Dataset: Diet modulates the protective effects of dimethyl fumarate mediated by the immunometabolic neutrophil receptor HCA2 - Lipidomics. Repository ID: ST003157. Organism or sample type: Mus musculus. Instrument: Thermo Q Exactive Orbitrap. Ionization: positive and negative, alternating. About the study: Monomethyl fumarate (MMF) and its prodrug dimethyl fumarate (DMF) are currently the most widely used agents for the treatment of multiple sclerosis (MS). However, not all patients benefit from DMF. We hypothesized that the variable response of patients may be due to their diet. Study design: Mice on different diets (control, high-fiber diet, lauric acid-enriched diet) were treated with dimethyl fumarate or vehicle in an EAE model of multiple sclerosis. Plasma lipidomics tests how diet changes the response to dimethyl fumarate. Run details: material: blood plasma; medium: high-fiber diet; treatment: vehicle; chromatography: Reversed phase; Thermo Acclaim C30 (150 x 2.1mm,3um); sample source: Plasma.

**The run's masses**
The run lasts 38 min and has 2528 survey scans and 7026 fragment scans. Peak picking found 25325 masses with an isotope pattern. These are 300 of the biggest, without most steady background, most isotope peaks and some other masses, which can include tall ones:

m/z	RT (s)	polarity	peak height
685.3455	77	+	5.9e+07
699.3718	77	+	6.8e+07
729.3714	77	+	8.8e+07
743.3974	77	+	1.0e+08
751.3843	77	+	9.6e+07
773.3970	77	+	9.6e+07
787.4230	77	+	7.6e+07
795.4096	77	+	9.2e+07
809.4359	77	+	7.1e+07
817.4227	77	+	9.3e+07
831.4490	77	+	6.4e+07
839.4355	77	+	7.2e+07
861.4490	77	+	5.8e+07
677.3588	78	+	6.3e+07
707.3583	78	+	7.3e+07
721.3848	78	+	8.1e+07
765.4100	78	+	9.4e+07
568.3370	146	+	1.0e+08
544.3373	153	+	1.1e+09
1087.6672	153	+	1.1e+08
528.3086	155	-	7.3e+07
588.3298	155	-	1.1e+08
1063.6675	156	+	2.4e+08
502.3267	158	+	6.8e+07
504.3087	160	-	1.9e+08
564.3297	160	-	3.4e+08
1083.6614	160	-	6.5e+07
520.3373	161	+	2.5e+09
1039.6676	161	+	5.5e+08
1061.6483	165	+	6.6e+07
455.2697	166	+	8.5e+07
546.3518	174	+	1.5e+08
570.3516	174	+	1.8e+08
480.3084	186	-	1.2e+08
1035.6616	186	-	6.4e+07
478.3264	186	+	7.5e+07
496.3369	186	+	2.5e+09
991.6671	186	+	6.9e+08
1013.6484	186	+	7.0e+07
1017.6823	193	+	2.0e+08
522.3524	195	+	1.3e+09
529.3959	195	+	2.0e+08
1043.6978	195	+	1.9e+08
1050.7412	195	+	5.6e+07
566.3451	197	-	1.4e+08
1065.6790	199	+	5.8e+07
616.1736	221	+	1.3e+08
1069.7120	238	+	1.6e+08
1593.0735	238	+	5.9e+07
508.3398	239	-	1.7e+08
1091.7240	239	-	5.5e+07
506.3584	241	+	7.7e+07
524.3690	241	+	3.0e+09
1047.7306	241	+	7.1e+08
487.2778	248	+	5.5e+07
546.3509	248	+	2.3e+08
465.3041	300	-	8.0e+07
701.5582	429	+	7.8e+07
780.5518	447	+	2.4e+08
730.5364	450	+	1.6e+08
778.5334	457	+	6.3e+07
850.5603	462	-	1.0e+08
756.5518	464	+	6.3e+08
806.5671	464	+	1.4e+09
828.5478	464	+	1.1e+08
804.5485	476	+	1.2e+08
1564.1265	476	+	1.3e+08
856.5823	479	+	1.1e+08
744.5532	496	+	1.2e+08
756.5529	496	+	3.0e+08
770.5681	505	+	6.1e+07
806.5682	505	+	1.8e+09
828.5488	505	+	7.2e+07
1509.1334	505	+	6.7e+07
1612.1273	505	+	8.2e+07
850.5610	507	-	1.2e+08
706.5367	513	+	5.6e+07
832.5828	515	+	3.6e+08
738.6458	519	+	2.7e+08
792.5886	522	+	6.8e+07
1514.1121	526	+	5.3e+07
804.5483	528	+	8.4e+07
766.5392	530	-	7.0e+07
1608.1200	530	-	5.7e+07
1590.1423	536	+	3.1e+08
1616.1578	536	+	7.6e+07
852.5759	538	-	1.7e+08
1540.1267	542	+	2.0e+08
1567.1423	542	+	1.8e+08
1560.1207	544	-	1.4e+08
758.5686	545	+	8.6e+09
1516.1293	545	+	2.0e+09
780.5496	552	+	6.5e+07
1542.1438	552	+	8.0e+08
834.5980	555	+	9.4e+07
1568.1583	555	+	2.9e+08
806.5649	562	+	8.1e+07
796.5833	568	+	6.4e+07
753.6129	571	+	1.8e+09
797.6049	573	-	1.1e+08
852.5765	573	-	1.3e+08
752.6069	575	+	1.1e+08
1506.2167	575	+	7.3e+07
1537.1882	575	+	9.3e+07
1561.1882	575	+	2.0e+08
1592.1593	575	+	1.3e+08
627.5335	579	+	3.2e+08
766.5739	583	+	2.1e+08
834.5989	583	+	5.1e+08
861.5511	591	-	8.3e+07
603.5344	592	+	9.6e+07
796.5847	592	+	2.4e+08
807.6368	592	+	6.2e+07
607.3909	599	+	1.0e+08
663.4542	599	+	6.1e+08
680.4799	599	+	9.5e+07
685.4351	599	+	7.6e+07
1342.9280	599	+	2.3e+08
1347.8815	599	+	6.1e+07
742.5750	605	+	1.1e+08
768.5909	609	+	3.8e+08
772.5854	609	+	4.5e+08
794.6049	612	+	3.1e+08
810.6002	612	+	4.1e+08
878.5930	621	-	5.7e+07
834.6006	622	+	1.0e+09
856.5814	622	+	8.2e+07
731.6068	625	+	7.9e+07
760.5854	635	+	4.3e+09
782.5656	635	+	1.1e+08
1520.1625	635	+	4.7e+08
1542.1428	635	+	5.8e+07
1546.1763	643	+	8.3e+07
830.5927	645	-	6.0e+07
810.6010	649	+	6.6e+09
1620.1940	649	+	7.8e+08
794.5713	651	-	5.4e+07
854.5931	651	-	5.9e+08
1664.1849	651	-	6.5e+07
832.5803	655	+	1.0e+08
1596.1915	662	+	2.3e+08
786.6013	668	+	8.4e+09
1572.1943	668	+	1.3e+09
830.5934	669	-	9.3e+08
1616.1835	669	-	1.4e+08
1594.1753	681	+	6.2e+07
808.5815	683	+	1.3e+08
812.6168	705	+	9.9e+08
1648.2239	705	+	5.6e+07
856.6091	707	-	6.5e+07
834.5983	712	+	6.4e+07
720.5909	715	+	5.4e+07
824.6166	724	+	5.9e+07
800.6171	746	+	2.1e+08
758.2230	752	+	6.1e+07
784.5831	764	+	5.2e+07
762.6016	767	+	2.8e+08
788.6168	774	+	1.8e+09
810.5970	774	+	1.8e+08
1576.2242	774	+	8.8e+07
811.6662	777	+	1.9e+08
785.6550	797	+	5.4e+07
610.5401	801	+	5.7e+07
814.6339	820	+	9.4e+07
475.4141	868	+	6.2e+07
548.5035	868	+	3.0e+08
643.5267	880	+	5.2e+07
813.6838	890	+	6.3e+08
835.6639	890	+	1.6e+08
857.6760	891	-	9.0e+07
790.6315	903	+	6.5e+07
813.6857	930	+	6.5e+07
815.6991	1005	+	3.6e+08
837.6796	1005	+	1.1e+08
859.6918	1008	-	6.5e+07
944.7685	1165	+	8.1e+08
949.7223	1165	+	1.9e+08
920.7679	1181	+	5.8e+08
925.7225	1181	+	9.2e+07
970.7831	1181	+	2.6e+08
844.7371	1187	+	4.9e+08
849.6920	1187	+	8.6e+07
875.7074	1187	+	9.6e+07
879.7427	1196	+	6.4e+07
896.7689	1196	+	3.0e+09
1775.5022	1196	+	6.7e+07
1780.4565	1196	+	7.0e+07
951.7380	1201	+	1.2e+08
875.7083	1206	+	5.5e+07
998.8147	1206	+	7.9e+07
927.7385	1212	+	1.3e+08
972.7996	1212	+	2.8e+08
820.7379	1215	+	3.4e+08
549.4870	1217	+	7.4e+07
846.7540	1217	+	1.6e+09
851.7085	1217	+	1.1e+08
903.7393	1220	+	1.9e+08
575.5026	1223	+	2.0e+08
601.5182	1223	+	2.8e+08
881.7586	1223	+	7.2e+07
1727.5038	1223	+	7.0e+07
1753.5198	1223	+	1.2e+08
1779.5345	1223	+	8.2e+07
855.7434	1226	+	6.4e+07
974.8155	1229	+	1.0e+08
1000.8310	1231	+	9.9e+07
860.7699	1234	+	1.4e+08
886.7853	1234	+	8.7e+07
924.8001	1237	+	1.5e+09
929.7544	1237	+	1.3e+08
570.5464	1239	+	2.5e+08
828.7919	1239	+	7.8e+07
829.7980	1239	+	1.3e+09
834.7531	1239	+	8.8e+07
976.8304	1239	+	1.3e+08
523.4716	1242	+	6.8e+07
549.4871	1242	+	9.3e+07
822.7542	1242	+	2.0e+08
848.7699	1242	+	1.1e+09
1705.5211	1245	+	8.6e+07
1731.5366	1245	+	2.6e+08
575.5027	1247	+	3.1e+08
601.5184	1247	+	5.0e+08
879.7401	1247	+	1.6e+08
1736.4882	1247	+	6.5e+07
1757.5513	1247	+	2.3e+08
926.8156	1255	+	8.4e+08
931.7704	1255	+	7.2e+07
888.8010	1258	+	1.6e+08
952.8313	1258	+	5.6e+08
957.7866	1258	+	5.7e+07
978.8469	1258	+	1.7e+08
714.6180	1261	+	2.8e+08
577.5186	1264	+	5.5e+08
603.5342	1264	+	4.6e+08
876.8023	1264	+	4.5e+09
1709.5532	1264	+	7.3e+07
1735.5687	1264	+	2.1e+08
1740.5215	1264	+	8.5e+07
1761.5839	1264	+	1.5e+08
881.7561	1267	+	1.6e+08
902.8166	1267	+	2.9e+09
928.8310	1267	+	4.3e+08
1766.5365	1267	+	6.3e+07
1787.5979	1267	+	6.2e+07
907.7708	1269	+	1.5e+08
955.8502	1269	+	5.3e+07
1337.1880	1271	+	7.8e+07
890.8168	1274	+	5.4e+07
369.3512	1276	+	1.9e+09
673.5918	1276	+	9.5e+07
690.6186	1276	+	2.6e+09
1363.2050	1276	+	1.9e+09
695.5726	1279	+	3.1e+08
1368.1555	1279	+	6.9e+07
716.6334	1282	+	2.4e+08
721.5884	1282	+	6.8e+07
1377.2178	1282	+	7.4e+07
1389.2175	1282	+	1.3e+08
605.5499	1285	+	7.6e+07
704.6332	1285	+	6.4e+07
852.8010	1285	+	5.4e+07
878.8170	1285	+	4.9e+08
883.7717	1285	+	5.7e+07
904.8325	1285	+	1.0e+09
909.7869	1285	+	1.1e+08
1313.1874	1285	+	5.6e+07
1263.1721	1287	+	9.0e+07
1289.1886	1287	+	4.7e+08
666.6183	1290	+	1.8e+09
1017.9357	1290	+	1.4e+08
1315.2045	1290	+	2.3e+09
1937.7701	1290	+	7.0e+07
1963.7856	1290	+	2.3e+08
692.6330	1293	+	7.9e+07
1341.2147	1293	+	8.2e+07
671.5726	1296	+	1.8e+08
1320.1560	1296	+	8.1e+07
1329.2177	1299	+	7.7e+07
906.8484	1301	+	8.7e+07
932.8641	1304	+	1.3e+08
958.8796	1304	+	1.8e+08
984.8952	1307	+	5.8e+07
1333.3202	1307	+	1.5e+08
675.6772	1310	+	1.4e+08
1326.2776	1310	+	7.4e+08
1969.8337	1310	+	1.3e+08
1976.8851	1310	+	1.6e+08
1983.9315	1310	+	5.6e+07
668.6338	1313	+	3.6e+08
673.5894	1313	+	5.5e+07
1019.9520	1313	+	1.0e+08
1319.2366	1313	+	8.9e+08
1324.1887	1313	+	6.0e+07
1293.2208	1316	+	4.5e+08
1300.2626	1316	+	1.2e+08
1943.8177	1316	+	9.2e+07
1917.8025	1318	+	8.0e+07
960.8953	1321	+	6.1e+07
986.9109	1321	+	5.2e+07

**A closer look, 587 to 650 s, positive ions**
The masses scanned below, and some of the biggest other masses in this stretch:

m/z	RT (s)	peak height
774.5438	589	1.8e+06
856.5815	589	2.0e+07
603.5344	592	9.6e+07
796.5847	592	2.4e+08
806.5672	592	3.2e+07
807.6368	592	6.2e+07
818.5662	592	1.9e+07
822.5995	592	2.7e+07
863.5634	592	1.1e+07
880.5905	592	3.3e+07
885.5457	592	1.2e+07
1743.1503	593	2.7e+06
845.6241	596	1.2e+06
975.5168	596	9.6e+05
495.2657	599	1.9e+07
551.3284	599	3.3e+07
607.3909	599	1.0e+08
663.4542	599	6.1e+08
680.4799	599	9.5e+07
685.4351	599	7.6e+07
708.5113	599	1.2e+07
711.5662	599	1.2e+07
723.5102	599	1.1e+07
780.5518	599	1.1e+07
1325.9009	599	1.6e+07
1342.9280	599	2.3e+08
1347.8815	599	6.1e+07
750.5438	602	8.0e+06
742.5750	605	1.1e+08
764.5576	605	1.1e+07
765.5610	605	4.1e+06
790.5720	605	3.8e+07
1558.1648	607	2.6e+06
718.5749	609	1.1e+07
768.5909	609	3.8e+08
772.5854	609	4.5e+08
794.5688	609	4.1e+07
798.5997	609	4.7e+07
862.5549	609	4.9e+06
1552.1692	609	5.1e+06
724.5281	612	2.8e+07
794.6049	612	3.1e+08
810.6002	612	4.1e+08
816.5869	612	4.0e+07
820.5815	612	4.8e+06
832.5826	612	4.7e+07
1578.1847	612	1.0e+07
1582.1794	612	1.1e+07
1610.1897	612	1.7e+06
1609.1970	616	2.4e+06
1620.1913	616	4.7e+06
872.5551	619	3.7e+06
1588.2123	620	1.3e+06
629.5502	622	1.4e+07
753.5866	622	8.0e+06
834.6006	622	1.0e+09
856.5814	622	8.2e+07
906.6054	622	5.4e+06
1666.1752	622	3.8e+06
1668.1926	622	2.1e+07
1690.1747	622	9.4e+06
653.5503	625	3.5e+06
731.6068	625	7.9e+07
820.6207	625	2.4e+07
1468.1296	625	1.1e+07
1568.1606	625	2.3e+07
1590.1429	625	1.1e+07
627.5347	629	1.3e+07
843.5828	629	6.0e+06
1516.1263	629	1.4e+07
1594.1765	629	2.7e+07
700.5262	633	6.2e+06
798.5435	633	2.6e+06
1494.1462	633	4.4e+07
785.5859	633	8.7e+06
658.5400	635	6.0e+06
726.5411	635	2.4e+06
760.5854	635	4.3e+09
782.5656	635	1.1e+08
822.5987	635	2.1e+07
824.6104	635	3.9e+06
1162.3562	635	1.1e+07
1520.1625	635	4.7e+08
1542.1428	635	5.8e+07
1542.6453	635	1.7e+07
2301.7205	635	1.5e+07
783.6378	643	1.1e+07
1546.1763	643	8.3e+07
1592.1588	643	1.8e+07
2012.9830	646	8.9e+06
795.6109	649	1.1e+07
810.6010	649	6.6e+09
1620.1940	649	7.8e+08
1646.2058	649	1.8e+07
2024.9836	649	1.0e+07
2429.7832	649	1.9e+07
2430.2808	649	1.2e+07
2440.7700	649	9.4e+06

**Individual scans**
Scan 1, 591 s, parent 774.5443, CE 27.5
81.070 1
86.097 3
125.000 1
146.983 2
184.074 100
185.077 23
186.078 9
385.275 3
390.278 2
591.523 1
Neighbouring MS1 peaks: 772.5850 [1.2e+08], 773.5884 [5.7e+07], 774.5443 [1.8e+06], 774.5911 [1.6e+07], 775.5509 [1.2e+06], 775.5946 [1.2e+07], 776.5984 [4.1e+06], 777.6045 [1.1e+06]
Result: Ion formula C45H77NO7P+; adduct and structure open. A better scan would help confirm this. The spectrum may be mixed.
Peak formulas, by exact mass:
  m/z 184.074 C5H15NO4P+

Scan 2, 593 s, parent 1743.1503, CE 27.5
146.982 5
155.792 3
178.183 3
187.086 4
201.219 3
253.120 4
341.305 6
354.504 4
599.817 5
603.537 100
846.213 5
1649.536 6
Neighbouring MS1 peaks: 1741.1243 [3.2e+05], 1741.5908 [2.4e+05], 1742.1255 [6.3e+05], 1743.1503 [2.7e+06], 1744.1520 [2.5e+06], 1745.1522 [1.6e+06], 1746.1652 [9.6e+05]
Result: Ion formula C90H170NO26P2+; adduct and structure open. This ion alone may not settle the call. Some main peaks are unassigned, so the spectrum may be mixed.

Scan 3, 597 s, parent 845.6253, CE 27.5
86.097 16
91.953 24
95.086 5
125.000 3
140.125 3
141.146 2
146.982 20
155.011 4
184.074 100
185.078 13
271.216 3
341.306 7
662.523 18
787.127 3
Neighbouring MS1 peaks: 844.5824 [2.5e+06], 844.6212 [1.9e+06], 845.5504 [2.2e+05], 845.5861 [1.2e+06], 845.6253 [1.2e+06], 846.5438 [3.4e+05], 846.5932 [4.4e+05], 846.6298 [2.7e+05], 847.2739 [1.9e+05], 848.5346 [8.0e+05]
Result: Likely the lipid PC O-42:8 (C50H86NO7P, [M+H]+). What was isolated is the M+1 isotope of that ion. The spectrum may be mixed.

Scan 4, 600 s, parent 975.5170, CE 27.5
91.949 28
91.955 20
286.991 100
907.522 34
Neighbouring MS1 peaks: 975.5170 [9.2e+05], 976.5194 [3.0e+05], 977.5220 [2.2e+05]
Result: Best ion formula, uncertain: C48H79O20+.

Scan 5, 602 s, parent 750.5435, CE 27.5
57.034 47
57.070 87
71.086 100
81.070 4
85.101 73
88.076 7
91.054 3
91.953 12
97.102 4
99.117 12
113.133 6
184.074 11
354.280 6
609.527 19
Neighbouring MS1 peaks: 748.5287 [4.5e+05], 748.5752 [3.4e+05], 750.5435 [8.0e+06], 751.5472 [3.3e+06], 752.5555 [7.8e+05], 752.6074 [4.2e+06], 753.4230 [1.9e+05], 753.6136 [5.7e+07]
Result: Ion formula C43H77NO7P+; adduct and structure open. Likely class: Glycerophospholipids. A better scan would help confirm this.
Peak formulas, by exact mass:
  m/z 57.034 C3H5O+
  m/z 57.070 C4H9+
  m/z 71.086 C5H11+
  m/z 85.101 C6H13+
  m/z 88.076 C4H10NO+
  m/z 99.117 C7H15+
  m/z 113.133 C8H17+
  m/z 184.074 C5H15NO4P+
  m/z 609.527 C41H69O3+

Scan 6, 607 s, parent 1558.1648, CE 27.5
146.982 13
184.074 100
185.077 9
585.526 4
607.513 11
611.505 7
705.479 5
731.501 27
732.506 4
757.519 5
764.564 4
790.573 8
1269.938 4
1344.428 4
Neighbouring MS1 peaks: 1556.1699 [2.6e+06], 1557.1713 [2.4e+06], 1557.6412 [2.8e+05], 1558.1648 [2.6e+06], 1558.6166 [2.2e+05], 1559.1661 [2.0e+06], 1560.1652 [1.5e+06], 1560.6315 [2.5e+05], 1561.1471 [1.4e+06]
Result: Likely the lipid PC O-36:4 (C44H82NO7P, [2M+Na]+). This ion alone may not settle the call.

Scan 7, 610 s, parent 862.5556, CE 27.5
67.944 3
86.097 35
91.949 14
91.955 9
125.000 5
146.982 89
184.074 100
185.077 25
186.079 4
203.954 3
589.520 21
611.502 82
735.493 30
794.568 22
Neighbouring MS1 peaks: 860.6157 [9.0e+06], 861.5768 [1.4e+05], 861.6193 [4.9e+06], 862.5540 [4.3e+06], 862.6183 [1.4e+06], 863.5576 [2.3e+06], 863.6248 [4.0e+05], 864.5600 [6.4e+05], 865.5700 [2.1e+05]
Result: Best ion formula, uncertain: C46H82NNaO10P+. This ion alone may not settle the call.
Peak formulas, by exact mass:
  m/z 86.097 C5H12N+
  m/z 146.982 C2H5NaO4P+

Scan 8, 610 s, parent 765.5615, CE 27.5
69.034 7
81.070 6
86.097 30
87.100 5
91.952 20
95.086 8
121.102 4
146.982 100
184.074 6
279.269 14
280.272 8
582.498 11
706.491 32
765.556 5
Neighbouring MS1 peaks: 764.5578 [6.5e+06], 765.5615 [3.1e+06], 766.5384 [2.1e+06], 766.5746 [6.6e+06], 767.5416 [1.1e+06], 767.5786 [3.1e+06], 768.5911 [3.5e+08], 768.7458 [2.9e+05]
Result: Likely the lipid PC O-34:3 (C42H80NO7P, [M+Na]+). What was isolated is the M+1 isotope of that ion.

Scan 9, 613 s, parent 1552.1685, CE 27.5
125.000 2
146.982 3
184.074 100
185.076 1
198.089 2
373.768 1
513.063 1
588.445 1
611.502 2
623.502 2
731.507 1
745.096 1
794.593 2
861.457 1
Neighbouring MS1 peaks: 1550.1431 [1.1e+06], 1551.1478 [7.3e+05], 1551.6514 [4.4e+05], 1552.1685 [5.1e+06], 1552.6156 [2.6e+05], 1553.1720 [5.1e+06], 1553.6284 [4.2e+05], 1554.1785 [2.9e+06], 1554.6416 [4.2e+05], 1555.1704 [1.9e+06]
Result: [M+H]+ of C83H164N4O17P2; a weak lead is CCCCCCCCCCCCCC(=O)NC(COCCC(CCCCCCC)OC(=O)CCCCCCCCCCC)COP(=O)(O)OCCNC(=O)NCCOP(=O)(O)OCC(COCCC(CCCCCCC)OC(=O)CCCCCCCCCCC)NC(=O)CCCCCCCCCCCCC or something close to it. A better scan would help confirm this.
Peak formulas, by exact mass:
  m/z 184.074 C5H15NO4P+

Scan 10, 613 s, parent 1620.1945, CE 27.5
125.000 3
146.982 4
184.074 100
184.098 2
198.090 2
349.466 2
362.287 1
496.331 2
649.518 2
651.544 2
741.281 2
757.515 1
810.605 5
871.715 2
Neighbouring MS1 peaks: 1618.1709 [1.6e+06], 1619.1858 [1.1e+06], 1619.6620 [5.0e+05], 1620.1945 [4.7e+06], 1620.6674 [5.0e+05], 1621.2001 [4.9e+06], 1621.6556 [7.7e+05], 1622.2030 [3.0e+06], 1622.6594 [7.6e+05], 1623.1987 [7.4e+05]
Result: Likely the lipid PC 38:4 (C46H84NO8P, [2M+H]+). This ion alone may not settle the call.
Peak formulas, by exact mass:
  m/z 184.074 C5H15NO4P+

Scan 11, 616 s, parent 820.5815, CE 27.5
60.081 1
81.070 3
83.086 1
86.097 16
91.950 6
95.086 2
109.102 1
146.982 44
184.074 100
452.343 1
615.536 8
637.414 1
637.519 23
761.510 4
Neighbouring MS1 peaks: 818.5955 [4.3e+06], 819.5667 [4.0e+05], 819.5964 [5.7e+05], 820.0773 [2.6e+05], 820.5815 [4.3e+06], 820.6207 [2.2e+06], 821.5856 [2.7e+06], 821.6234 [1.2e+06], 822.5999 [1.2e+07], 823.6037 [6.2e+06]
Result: C47H83NO8P+; most likely C47H82NO8P as [M+H]+. No structure assigned. A better scan would help confirm this.
Peak formulas, by exact mass:
  m/z 86.097 C5H12N+
  m/z 184.074 C5H15NO4P+
  m/z 615.536 C40H71O4+

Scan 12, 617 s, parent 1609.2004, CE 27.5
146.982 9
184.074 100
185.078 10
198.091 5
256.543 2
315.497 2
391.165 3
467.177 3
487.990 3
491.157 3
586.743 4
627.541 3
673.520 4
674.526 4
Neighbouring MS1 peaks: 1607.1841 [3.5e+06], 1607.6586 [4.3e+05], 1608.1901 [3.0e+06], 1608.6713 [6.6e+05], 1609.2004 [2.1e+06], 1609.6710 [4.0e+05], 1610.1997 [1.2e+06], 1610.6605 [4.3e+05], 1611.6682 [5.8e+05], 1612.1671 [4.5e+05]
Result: Best ion formula, uncertain: C90H168N3O16P2+.
Peak formulas, by exact mass:
  m/z 184.074 C5H15NO4P+

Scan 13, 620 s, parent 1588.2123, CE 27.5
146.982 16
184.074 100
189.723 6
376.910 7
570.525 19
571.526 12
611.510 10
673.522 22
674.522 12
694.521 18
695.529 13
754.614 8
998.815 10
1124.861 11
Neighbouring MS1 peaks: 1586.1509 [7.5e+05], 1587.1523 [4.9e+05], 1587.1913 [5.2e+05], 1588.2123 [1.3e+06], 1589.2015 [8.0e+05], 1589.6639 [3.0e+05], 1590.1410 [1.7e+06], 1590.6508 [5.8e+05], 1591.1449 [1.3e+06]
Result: Ion formula C92H169N2O14P2+; adduct and structure open. This ion alone may not settle the call. Some main peaks are unassigned, so the spectrum may be mixed.

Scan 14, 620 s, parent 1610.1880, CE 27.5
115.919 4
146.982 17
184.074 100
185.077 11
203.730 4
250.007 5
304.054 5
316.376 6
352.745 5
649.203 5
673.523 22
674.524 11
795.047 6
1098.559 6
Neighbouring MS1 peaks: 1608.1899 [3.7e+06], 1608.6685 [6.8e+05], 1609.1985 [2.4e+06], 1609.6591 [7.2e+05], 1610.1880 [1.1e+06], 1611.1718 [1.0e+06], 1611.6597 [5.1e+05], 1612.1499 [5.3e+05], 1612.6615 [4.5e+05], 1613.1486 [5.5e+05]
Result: Likely the lipid PC O-38:5 (C46H84NO7P, [2M+Na]+). This ion alone may not settle the call.

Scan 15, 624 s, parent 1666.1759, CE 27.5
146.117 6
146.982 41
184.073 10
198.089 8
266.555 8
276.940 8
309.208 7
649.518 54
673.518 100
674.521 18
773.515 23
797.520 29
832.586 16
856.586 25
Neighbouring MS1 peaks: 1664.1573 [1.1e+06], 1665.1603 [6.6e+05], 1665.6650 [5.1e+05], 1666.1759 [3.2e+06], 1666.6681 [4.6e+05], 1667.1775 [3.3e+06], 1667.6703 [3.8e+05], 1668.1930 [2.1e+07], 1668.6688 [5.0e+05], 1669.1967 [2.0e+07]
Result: Best ion formula, uncertain: C94H168N2NaO16P2+. This ion alone may not settle the call. Some main peaks are unassigned, so the spectrum may be mixed.

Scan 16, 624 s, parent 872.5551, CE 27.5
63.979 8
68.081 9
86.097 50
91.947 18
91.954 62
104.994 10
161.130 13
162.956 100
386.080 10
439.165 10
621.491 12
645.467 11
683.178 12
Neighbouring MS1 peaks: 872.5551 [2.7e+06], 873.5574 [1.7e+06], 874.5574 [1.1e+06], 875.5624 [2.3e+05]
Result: Likely the lipid PC 40:6 (C48H84NO8P, [M+K]+). This ion alone may not settle the call.
Peak formulas, by exact mass:
  m/z 86.097 C5H12N+
  m/z 162.956 C2H5KO4P+

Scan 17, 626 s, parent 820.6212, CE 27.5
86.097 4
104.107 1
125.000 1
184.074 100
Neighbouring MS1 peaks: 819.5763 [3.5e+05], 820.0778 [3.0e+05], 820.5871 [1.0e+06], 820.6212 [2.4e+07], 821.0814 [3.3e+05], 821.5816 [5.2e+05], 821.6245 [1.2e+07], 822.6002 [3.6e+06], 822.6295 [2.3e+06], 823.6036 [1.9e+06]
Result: C48H87NO7P+; most likely C48H86NO7P as [M+H]+. No structure assigned.
Peak formulas, by exact mass:
  m/z 86.097 C5H12N+
  m/z 184.074 C5H15NO4P+

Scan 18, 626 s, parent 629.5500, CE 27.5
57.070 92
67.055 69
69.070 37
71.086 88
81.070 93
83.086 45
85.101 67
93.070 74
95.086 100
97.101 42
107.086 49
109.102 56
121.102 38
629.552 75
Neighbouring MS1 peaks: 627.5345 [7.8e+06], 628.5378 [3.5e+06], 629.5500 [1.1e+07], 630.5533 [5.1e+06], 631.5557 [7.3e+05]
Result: Best ion formula, uncertain: C41H73O4+.
Peak formulas, by exact mass:
  m/z 57.070 C4H9+
  m/z 67.055 C5H7+
  m/z 69.070 C5H9+
  m/z 71.086 C5H11+
  m/z 81.070 C6H9+
  m/z 83.086 C6H11+
  m/z 85.101 C6H13+
  m/z 93.070 C7H9+
  m/z 95.086 C7H11+
  m/z 97.101 C7H13+
  m/z 107.086 C8H11+
  m/z 109.102 C8H13+
  m/z 121.102 C9H13+
  m/z 629.552 C41H73O4+ precursor

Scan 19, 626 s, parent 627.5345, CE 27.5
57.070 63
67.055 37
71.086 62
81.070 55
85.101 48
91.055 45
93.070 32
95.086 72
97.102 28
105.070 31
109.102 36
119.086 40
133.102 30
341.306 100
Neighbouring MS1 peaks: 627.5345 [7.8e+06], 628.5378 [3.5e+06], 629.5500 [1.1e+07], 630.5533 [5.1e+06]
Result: Best ion formula, uncertain: C41H71O4+.
Peak formulas, by exact mass:
  m/z 57.070 C4H9+
  m/z 67.055 C5H7+
  m/z 71.086 C5H11+
  m/z 81.070 C6H9+
  m/z 85.101 C6H13+
  m/z 91.055 C7H7+
  m/z 93.070 C7H9+
  m/z 95.086 C7H11+
  m/z 97.102 C7H13+
  m/z 105.070 C8H9+
  m/z 109.102 C8H13+
  m/z 119.086 C9H11+
  m/z 133.102 C10H13+
  m/z 341.306 C21H41O3+

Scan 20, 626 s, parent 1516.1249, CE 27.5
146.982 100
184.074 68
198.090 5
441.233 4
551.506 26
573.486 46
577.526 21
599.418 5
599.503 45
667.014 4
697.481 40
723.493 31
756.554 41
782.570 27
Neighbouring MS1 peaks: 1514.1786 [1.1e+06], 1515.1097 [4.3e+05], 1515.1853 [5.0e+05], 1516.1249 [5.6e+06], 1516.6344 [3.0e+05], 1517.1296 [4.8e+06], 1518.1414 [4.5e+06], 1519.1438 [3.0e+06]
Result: Best ion formula, uncertain: C84H161N2O16P2+. This ion alone may not settle the call. Some main peaks are unassigned, so the spectrum may be mixed.

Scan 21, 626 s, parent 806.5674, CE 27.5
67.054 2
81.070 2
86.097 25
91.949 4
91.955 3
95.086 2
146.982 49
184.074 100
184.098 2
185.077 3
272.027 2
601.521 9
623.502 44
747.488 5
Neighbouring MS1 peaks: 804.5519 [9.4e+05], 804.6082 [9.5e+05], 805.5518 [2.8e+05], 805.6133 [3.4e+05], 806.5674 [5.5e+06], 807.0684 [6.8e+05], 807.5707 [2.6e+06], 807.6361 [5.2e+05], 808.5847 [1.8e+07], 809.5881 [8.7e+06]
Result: Best ion formula, uncertain: C44H82NNaO8P+.
Peak formulas, by exact mass:
  m/z 86.097 C5H12N+
  m/z 146.982 C2H5NaO4P+

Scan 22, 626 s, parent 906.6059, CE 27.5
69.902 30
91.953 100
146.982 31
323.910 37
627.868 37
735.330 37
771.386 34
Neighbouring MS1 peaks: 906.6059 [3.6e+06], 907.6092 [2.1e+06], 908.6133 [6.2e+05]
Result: Best ion formula, uncertain: C47H89NO13P+. This ion alone may not settle the call. Some main peaks are unassigned, so the spectrum may be mixed.

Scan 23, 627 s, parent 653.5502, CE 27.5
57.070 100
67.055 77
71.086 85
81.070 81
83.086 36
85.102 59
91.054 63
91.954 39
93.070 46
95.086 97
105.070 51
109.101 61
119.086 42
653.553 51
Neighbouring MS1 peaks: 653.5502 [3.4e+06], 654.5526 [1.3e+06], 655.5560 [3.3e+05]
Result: C43H73O4+; most likely C43H74O5 as [M+H-H2O]+. No structure assigned. Likely class: Glycerolipids.
Peak formulas, by exact mass:
  m/z 57.070 C4H9+
  m/z 67.055 C5H7+
  m/z 71.086 C5H11+
  m/z 81.070 C6H9+
  m/z 83.086 C6H11+
  m/z 85.102 C6H13+
  m/z 91.054 C7H7+
  m/z 93.070 C7H9+
  m/z 95.086 C7H11+
  m/z 105.070 C8H9+
  m/z 109.101 C8H13+
  m/z 119.086 C9H11+
  m/z 653.553 C43H73O4+ precursor

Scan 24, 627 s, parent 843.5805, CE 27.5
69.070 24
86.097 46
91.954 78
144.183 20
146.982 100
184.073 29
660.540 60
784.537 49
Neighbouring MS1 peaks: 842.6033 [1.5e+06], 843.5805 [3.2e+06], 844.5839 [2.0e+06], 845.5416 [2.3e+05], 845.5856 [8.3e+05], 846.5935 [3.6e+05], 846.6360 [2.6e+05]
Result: Fragments with one fitting formula: 86.097 C5H12N+, 69.070 C5H9+.

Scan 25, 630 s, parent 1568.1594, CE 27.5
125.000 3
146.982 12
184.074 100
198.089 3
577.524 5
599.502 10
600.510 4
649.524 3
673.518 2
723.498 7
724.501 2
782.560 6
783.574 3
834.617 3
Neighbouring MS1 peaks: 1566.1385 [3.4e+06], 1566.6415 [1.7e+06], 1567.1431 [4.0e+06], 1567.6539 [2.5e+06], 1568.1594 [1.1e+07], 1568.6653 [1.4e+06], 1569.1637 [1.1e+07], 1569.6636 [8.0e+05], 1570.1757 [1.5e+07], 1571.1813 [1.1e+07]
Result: Likely the lipid PC 36:3 (C44H82NO8P, [2M+H]+). This ion alone may not settle the call.
Peak formulas, by exact mass:
  m/z 184.074 C5H15NO4P+

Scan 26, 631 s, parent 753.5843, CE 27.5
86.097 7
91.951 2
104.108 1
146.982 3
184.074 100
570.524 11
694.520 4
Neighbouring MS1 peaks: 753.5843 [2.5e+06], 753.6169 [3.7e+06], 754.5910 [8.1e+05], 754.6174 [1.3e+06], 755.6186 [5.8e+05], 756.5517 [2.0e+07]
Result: Best ion formula, uncertain: C41H83N2NaO6P+. Likely class: Sphingolipids. A better scan would help confirm this. The spectrum may be mixed.
Peak formulas, by exact mass:
  m/z 86.097 C5H12N+

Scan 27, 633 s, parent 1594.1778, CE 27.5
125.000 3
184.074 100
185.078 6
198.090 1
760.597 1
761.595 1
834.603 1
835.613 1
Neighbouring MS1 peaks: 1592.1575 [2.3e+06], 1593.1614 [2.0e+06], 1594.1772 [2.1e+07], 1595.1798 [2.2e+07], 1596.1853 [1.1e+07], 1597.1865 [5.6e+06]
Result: Likely the lipid PC 36:2 (C44H84NO8P, [2M+Na]+). This ion alone may not settle the call.

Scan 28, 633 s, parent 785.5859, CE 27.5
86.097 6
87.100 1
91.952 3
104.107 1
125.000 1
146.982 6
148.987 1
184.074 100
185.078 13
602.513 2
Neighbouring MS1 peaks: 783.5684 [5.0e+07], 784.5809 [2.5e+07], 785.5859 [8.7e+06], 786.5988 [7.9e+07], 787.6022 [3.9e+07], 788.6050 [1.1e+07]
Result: Likely the lipid PC 36:3 (C44H82NO8P, [M+H]+). What was isolated is the M+1 isotope of that ion.

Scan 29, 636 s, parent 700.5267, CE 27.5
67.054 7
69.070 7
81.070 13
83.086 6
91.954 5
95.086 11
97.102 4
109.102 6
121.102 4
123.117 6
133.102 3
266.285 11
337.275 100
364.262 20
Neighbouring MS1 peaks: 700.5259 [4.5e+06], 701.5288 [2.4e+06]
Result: Tentative: PE O-34:3 (C39H74NO7P, [M+H]+).
Peak formulas, by exact mass:
  m/z 95.086 C7H11+
  m/z 97.102 C7H13+
  m/z 109.102 C8H13+
  m/z 121.102 C9H13+
  m/z 123.117 C9H15+
  m/z 133.102 C10H13+
  m/z 266.285 C18H36N+
  m/z 337.275 C21H37O3+

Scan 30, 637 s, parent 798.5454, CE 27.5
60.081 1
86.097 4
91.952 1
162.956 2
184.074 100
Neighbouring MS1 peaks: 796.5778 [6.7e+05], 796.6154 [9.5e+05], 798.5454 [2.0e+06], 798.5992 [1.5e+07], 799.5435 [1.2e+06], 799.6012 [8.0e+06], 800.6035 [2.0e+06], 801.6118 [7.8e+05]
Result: C42H82KNO8P+; most likely C42H82NO8P as [M+K]+. No structure assigned. A better scan would help confirm this. The spectrum may be mixed.
Peak formulas, by exact mass:
  m/z 86.097 C5H12N+

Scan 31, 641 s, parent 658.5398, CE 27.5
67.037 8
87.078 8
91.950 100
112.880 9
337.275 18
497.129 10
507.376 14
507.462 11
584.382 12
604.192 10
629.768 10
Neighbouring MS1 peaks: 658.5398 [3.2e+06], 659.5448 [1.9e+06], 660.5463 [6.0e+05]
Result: Best ion formula, uncertain: C41H72NO5+. Some main peaks are unassigned, so the spectrum may be mixed.

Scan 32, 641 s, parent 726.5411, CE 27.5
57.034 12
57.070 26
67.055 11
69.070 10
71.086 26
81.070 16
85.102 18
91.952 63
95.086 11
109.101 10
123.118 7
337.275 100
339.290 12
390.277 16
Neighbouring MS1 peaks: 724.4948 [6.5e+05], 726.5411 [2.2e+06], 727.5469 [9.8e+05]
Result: A weak lead: PE O-36:4, C41H76NO7P, [M+H]+.
Peak formulas, by exact mass:
  m/z 57.034 C3H5O+
  m/z 57.070 C4H9+
  m/z 67.055 C5H7+
  m/z 69.070 C5H9+
  m/z 71.086 C5H11+
  m/z 81.070 C6H9+
  m/z 85.102 C6H13+
  m/z 95.086 C7H11+
  m/z 109.101 C8H13+
  m/z 123.118 C9H15+
  m/z 337.275 C21H37O3+
  m/z 339.290 C21H39O3+
  m/z 390.277 C20H41NO4P+

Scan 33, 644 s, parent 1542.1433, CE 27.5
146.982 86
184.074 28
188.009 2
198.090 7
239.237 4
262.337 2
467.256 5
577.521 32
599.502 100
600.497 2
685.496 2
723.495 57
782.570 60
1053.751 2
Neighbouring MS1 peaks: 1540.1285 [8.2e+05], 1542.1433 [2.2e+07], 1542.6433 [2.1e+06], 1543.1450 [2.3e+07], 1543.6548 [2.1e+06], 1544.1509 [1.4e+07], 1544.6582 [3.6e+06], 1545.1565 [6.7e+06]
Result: Ion formula C84H164N2NaO16P2+; adduct and structure open. This ion alone may not settle the call. Some main peaks are unassigned, so the spectrum may be mixed.

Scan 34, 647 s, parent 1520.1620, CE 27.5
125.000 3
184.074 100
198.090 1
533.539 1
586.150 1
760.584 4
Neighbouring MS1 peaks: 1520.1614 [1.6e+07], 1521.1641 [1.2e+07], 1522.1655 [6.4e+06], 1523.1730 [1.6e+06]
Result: Elutes with scan 30, and the two masses fit one molecule, C42H82NO8P, as [M+K]+ there and [2M+H]+ here. Likely the lipid PC 34:1 (C42H82NO8P, [2M+H]+). This ion alone may not settle the call.
Peak formulas, by exact mass:
  m/z 184.074 C5H15NO4P+

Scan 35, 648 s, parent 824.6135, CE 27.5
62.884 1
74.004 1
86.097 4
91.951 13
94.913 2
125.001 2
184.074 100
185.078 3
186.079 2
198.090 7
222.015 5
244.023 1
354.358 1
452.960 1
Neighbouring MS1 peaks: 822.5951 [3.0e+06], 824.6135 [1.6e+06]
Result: Best ion formula, uncertain: C47H87NO8P+.
Peak formulas, by exact mass:
  m/z 86.097 C5H12N+
  m/z 184.074 C5H15NO4P+
  m/z 198.090 C6H17NO4P+

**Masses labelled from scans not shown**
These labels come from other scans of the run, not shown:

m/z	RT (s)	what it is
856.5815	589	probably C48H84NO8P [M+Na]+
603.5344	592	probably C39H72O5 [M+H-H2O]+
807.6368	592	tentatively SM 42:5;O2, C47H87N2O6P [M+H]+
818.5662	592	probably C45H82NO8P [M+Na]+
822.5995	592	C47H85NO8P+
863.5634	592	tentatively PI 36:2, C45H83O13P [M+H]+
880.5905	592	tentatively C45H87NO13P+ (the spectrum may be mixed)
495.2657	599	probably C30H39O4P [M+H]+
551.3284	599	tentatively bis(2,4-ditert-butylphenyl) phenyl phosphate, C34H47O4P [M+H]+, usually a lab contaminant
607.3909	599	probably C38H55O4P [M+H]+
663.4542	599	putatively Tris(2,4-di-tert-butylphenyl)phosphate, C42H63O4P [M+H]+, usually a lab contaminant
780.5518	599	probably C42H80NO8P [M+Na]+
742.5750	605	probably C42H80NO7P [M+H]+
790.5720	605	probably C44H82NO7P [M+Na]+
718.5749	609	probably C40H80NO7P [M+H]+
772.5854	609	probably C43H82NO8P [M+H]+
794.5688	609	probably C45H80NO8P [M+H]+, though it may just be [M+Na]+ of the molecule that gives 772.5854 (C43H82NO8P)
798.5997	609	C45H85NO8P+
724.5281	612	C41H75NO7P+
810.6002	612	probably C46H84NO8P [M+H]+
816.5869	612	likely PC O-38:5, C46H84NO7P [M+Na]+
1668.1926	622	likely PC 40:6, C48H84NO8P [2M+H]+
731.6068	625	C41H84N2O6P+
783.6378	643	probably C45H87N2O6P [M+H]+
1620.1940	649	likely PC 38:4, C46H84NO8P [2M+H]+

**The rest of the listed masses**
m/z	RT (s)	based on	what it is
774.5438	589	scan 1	probably C45H77NO7P+ (the spectrum may be mixed)
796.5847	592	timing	probably [M+H]+ of the molecule that gives 818.5662 (C45H82NO8P)
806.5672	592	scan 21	tentatively C44H82NNaO8P+
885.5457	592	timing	probably [M+Na]+ of the molecule that gives 863.5634 (tentatively PI 36:2)
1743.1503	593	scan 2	probably C90H170NO26P2+ (the spectrum may be mixed)
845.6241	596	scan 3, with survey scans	probably an isotope peak of 844.6212
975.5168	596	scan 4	tentatively C48H79O20+
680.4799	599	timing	probably [M+NH4]+ of the molecule that gives 663.4542 (putatively Tris(2,4-di-tert-butylphenyl)phosphate), usually a lab contaminant
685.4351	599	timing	probably [M+Na]+ of the molecule that gives 663.4542 (putatively Tris(2,4-di-tert-butylphenyl)phosphate), usually a lab contaminant
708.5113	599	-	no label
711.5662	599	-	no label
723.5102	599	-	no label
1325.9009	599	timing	probably [2M+H]+ of the molecule that gives 663.4542 (putatively Tris(2,4-di-tert-butylphenyl)phosphate), usually a lab contaminant
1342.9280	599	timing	probably [2M+NH4]+ of the molecule that gives 663.4542 (putatively Tris(2,4-di-tert-butylphenyl)phosphate), usually a lab contaminant
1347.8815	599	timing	probably [2M+Na]+ of the molecule that gives 663.4542 (putatively Tris(2,4-di-tert-butylphenyl)phosphate), usually a lab contaminant
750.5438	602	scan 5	probably C43H77NO7P+
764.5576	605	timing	probably [M+Na]+ of the molecule that gives 742.5750 (C42H80NO7P)
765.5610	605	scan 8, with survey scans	probably an isotope peak of 764.5576
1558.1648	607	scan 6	likely PC O-36:4, C44H82NO7P [2M+Na]+
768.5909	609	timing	probably [M+H]+ of the molecule that gives 790.5720 (C44H82NO7P)
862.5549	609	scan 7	tentatively C46H82NNaO10P+
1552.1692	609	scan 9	tentatively CCCCCCCCCCCCCC(=O)NC(COCCC(CCCCCCC)OC(=O)CCCCCCCCCCC)COP(=O)(O)OCCNC(=O)NCCOP(=O)(O)OCC(COCCC(CCCCCCC)OC(=O)CCCCCCCCCCC)NC(=O)CCCCCCCCCCCCC or an isomer, C83H164N4O17P2 [M+H]+
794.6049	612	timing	probably [M+H]+ of the molecule that gives 816.5869 (likely PC O-38:5)
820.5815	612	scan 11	probably C47H82NO8P [M+H]+
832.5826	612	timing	probably [M+Na]+ of the molecule that gives 810.6002 (C46H84NO8P)
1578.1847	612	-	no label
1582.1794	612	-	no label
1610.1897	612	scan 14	likely PC O-38:5, C46H84NO7P [2M+Na]+
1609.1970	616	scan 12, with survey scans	probably an isotope peak of 1606.1871, and not the ion that its scan alone suggests
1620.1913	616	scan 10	likely PC 38:4, C46H84NO8P [2M+H]+
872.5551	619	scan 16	likely PC 40:6, C48H84NO8P [M+K]+
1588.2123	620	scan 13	probably C92H169N2O14P2+ (the spectrum may be mixed)
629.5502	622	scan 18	tentatively C41H73O4+
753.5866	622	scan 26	tentatively C41H83N2NaO6P+ (the spectrum may be mixed)
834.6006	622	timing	probably [M+H]+ of the molecule that gives 872.5551 (likely PC 40:6)
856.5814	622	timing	probably [M+Na]+ of the molecule that gives 872.5551 (likely PC 40:6)
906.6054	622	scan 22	tentatively C47H89NO13P+ (the spectrum may be mixed)
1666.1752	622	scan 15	tentatively C94H168N2NaO16P2+ (the spectrum may be mixed)
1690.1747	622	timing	probably [2M+Na]+ of the molecule that gives 1668.1926 (likely PC 40:6)
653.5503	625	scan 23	probably C43H74O5 [M+H-H2O]+
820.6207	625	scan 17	probably C48H86NO7P [M+H]+
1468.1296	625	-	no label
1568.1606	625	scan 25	likely PC 36:3, C44H82NO8P [2M+H]+
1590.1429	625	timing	probably [2M+Na]+ of the molecule that gives 1568.1606 (likely PC 36:3)
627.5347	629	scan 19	tentatively C41H71O4+
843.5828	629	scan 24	no label
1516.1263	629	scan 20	tentatively C84H161N2O16P2+ (the spectrum may be mixed)
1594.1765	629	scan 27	likely PC 36:2, C44H84NO8P [2M+Na]+
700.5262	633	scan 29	tentatively PE O-34:3 or an isomer, C39H74NO7P [M+H]+
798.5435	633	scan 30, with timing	probably [M+K]+ of the molecule that gives 1520.1625 (likely PC 34:1)
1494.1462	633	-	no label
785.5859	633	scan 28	perhaps an isotope peak of C44H83NO8P+
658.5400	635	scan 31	tentatively C41H72NO5+ (the spectrum may be mixed)
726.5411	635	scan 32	tentatively PE O-36:4, C41H76NO7P [M+H]+
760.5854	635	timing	probably [M+H]+ of the molecule that gives 1520.1625 (likely PC 34:1)
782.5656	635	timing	probably [M+Na]+ of the molecule that gives 1520.1625 (likely PC 34:1)
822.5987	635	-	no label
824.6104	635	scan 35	tentatively C47H87NO8P+
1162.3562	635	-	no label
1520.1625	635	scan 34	likely PC 34:1, C42H82NO8P [2M+H]+
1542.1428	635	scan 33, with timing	probably [2M+Na]+ of the molecule that gives 1520.1625 (likely PC 34:1)
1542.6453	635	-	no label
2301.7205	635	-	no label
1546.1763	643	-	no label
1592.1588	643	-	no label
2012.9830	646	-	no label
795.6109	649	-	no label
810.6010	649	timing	probably [M+H]+ of the molecule that gives 1620.1940 (likely PC 38:4)
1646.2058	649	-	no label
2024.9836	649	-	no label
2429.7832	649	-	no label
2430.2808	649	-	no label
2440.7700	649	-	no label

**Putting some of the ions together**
- At 592 s, 2 masses probably come from one molecule, tentatively PI 36:2 (C45H83O13P): 863.5634 [M+H]+ and 885.5457 [M+Na]+.
- At 592 s, 2 masses probably come from one molecule, C45H82NO8P: 818.5662 [M+Na]+ and 796.5847 [M+H]+.
- At 599 s, 6 masses probably come from one molecule, putatively Tris(2,4-di-tert-butylphenyl)phosphate (C42H63O4P), usually a lab contaminant: 663.4542 [M+H]+, 685.4351 [M+Na]+, 680.4799 [M+NH4]+, 1325.9009 [2M+H]+, 1347.8815 [2M+Na]+ and 1342.9280 [2M+NH4]+.
- At 605 s, 2 masses probably come from one molecule, C42H80NO7P: 742.5750 [M+H]+ and 764.5576 [M+Na]+.
- At 605 s, 2 masses probably come from one molecule, C44H82NO7P: 790.5720 [M+Na]+ and 768.5909 [M+H]+.
- At 612 s, 2 masses probably come from one molecule, likely PC O-38:5 (C46H84NO7P): 816.5869 [M+Na]+ and 794.6049 [M+H]+.
- At 612 s, 2 masses probably come from one molecule, C46H84NO8P: 810.6002 [M+H]+ and 832.5826 [M+Na]+.
- At 619 s, 3 masses probably come from one molecule, likely PC 40:6 (C48H84NO8P): 872.5551 [M+K]+, 834.6006 [M+H]+ and 856.5814 [M+Na]+.
- At 622 s, 2 masses probably come from one molecule, likely PC 40:6 (C48H84NO8P): 1668.1926 [2M+H]+ and 1690.1747 [2M+Na]+.
- At 625 s, 2 masses probably come from one molecule, likely PC 36:3 (C44H82NO8P): 1568.1606 [2M+H]+ and 1590.1429 [2M+Na]+.
- At 635 s, 5 masses probably come from one molecule, likely PC 34:1 (C42H82NO8P): 1520.1625 [2M+H]+, 760.5854 [M+H]+, 782.5656 [M+Na]+, 798.5435 [M+K]+ and 1542.1428 [2M+Na]+.
- At 649 s, 2 masses probably come from one molecule, likely PC 38:4 (C46H84NO8P): 1620.1940 [2M+H]+ and 810.6010 [M+H]+.